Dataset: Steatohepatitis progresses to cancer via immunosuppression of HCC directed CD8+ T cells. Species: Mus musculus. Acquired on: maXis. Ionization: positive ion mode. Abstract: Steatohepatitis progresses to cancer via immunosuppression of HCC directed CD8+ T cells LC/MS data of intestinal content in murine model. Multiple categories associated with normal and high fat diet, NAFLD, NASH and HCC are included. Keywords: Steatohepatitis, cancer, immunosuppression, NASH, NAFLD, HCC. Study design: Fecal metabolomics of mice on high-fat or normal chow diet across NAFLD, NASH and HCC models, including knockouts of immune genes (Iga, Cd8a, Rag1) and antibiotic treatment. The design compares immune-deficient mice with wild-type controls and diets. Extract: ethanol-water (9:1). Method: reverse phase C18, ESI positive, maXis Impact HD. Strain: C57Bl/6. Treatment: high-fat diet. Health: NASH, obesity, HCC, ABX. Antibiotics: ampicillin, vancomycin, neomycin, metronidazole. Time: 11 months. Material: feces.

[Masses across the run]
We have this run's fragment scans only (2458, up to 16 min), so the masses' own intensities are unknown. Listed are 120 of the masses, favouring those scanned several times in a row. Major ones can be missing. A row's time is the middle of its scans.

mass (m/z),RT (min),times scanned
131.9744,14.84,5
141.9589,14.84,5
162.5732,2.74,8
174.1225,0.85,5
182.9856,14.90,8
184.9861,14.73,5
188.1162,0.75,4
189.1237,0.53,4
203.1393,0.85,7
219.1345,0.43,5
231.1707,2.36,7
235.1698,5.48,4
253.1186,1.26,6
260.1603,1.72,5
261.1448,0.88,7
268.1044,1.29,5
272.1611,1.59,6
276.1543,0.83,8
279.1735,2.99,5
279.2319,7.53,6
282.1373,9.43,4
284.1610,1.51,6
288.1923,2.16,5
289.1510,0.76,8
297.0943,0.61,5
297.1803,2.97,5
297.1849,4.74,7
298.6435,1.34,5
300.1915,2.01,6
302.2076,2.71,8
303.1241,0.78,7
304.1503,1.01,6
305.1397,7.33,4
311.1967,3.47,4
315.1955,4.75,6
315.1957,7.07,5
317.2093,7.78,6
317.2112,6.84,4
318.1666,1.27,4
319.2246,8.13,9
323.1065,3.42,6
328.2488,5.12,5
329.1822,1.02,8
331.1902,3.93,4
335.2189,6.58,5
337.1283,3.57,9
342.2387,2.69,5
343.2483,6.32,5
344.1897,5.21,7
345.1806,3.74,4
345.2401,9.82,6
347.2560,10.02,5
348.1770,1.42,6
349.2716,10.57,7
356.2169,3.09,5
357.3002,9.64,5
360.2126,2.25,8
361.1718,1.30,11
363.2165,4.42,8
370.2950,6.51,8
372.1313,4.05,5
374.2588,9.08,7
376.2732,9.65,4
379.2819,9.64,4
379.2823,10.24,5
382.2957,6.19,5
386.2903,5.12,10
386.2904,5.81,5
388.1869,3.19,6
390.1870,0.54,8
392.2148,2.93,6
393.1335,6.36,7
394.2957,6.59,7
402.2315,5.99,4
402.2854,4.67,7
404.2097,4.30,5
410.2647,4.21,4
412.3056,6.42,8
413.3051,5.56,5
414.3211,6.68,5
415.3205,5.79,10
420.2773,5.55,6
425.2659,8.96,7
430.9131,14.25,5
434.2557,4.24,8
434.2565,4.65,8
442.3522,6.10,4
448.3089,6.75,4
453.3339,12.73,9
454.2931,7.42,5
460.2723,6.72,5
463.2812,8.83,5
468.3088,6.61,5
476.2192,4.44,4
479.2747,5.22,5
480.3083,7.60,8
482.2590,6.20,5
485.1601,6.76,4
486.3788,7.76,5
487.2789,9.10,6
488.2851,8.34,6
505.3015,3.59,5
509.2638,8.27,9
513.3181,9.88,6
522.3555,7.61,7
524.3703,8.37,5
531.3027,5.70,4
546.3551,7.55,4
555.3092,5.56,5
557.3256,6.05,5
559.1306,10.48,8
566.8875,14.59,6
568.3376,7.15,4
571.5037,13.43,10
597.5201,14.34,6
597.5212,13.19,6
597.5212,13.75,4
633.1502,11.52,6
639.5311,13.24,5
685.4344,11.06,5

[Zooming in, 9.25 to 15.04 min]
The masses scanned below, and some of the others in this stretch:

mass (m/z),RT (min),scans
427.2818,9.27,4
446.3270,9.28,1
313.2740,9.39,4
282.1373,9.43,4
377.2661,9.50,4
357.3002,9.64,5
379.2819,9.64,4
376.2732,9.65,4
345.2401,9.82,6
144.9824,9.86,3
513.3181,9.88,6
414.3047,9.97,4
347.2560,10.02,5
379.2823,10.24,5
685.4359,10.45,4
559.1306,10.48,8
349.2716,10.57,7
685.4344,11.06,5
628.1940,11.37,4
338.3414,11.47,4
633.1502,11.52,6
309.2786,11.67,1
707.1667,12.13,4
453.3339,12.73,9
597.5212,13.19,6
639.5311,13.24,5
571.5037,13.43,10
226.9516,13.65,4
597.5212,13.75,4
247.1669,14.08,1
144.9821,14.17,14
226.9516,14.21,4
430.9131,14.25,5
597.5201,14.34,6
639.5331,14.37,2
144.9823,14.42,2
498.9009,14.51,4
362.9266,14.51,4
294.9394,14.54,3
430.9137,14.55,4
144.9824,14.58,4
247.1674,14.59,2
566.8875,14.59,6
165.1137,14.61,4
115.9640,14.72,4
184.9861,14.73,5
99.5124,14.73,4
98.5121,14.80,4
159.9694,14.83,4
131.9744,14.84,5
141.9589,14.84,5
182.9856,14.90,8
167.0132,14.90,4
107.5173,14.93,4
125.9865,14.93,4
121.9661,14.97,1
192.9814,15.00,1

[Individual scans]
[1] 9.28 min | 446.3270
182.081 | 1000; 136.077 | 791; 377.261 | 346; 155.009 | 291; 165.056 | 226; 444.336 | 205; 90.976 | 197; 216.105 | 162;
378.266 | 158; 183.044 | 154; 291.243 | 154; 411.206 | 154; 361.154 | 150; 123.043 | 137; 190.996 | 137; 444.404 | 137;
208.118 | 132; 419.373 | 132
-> Composition C27H44NO4+; not identified further. (p = 0.93). Likely class: Carboxylic acids and derivatives.
Annotated peaks:
123.043 = C7H7O2+
136.077 = C8H10NO+
165.056 = C9H9O3+
182.081 = C9H12NO3+
183.044 = C12H7O2+
216.105 = C13H14NO2+

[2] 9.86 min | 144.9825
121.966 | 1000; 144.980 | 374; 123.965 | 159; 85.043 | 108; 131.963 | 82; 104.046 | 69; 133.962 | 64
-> Best ion formula, uncertain: C5H2N2NaS+. A better scan would help confirm this. Much of the strong signal is not assigned to this ion.

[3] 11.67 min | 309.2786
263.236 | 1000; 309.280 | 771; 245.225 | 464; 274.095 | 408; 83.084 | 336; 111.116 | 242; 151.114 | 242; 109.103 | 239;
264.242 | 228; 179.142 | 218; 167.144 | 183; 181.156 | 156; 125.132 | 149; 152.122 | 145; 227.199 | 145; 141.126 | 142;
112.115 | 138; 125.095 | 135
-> Composition C20H37O2+; not identified further. (p = 0.98).
Annotated peaks:
83.084 = C6H11+
109.103 = C8H13+
111.116 = C8H15+
125.095 = C8H13O+
125.132 = C9H17+
151.114 = C10H15O+
167.144 = C11H19O+
179.142 = C12H19O+
227.199 = C14H27O2+ (C6H10 lost)
245.225 = C18H29+
263.236 = C18H31O+ (C2H6O lost)
309.280 = C20H37O2+ precursor

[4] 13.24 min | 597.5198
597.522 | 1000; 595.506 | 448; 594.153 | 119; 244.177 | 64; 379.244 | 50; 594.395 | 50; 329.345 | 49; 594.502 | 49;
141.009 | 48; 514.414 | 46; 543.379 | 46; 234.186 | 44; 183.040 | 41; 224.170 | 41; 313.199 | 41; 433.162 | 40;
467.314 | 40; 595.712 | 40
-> Candidate ion formulas, none certain: C35H69N2O5+, score 0.10. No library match.

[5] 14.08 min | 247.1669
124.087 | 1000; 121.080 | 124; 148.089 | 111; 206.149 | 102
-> Composition C12H19N6+; not identified further. (p = 0.99).
Annotated peaks:
124.087 = C6H10N3+
148.089 = C8H10N3+ (C4H9N3 lost)

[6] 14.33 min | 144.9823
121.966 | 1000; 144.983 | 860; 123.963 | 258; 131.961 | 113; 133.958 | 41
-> Reads as inorganic or metal-containing ion. (p = 0.80)

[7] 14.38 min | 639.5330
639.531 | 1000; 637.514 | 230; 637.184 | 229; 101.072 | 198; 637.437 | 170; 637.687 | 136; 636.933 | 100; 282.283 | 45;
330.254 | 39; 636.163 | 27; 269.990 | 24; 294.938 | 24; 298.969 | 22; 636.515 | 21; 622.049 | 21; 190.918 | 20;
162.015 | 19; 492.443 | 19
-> Low-mass fragments fit 101.072 C4H9N2O+. No confident formula. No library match.

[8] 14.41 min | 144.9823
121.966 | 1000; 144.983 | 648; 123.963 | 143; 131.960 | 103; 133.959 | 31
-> Reads as inorganic or metal-containing ion. (p = 0.80)

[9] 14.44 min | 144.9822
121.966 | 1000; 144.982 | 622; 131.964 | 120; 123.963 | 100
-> Reads as inorganic or metal-containing ion. (p = 0.80)

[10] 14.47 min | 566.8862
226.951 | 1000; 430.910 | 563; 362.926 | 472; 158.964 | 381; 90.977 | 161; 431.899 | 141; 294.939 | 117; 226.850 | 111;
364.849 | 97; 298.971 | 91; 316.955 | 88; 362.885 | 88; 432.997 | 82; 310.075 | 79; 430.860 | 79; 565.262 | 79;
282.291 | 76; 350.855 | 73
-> Reads as salt cluster ion. A better scan would help confirm this. (p = 0.76)

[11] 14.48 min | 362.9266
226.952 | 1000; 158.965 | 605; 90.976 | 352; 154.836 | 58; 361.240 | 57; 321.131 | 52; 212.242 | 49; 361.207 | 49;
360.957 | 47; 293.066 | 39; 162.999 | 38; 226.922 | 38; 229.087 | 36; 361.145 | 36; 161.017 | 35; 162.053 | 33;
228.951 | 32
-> Reads as salt cluster ion. (p = 0.80)

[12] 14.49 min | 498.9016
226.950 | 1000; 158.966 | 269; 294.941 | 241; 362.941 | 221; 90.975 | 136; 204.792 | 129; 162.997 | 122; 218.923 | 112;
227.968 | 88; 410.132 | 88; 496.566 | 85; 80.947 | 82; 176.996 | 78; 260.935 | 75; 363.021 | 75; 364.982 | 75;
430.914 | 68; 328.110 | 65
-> Reads as salt cluster ion. A better scan would help confirm this. (p = 0.78)

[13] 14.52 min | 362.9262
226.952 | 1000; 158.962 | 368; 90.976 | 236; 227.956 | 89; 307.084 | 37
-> Reads as salt cluster ion. (p = 0.80)

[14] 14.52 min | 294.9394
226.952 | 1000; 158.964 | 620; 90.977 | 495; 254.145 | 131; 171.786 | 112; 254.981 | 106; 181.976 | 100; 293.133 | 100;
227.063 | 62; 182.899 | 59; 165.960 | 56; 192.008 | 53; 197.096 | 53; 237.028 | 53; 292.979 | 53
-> Reads as salt cluster ion. (p = 0.80)

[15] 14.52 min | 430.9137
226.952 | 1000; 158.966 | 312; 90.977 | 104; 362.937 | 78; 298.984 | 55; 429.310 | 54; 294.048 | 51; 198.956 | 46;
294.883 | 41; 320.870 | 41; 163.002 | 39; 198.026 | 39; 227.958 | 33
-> Reads as salt cluster ion. (p = 0.80)

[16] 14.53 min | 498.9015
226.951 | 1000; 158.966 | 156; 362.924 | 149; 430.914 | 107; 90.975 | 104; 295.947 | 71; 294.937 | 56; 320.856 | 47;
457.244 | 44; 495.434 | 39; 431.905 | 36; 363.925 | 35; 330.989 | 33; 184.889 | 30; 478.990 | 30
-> Reads as salt cluster ion. (p = 0.80)

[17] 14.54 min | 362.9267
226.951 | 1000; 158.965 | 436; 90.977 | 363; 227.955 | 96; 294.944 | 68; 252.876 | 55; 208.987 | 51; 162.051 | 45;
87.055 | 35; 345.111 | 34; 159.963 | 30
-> Reads as salt cluster ion. (p = 0.80)

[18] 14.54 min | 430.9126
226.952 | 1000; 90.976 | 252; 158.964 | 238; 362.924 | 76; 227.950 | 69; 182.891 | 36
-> Reads as salt cluster ion. (p = 0.80)

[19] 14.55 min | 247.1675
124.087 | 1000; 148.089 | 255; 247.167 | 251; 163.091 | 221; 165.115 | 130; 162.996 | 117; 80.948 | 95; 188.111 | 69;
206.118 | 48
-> Best ion formula, uncertain: C16H23O2+. (p = 0.54)

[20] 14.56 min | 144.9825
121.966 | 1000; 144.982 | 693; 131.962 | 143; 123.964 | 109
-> Best ion formula, uncertain: C5H2N2NaS+. A better scan would help confirm this. Much of the strong signal is not assigned to this ion.

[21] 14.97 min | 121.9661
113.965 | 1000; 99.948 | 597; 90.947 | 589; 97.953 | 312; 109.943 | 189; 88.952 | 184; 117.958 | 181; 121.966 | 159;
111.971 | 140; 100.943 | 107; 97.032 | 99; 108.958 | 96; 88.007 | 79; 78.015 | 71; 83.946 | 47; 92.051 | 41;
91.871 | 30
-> Reads as inorganic or metal-containing ion. (p = 0.80)

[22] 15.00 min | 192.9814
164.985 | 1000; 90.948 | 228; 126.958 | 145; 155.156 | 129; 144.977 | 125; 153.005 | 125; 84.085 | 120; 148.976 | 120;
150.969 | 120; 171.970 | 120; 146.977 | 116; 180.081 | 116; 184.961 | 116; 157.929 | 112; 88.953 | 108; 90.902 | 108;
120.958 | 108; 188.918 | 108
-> Best ion formula, uncertain: C5H5O6S+. A better scan would help confirm this. Much of the strong signal is not assigned to this ion.

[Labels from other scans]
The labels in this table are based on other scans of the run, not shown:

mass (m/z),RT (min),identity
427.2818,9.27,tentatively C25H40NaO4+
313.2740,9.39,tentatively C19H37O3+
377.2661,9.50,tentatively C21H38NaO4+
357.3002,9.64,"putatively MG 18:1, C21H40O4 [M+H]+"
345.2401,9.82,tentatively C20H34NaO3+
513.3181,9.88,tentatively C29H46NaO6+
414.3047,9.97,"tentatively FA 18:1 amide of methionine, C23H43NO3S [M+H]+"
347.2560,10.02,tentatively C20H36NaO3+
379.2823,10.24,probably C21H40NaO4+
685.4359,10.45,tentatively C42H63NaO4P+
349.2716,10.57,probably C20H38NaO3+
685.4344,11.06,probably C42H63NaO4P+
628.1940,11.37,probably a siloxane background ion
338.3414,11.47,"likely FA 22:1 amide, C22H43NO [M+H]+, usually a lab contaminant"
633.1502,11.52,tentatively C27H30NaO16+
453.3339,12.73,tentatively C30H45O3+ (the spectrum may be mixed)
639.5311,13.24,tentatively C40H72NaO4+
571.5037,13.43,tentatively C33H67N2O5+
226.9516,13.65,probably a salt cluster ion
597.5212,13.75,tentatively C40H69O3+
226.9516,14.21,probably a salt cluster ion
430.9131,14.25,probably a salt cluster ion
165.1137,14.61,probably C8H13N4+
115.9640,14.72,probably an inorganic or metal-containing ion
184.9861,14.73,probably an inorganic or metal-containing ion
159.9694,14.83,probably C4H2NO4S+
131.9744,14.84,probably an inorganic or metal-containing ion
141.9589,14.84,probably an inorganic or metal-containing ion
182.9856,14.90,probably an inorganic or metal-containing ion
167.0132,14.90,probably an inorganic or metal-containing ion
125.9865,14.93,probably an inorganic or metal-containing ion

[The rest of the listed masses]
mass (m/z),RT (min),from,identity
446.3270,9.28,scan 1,C27H44NO4+
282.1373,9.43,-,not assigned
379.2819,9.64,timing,probably [M+Na]+ of the molecule that gives 357.3002 (putatively MG 18:1)
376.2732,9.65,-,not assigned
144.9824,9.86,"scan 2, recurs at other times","tentatively C5H2N2NaS+ (the spectrum may be mixed) (perhaps background, or a peak's tail)"
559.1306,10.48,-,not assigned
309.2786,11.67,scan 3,C20H37O2+
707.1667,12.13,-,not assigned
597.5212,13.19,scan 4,not assigned
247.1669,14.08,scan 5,C12H19N6+
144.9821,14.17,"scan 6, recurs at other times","probably an inorganic or metal-containing ion (perhaps background, or a peak's tail)"
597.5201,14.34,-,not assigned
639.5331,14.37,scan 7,not assigned
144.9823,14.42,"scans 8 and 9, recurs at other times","probably an inorganic or metal-containing ion (perhaps background, or a peak's tail)"
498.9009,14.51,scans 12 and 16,probably a salt cluster ion
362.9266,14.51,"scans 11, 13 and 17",probably a salt cluster ion
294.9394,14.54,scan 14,probably a salt cluster ion
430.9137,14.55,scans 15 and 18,probably a salt cluster ion
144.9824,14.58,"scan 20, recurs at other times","tentatively C5H2N2NaS+ (the spectrum may be mixed) (perhaps background, or a peak's tail)"
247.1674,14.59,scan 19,tentatively C16H23O2+
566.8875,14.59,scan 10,probably a salt cluster ion
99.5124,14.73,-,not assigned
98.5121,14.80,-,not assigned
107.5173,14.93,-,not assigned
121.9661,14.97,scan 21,probably an inorganic or metal-containing ion
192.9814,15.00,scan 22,tentatively C5H5O6S+ (the spectrum may be mixed)

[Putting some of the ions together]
- At 9.64 min, 2 masses probably come from one molecule, putatively MG 18:1 (C21H40O4): 357.3002 [M+H]+ and 379.2819 [M+Na]+.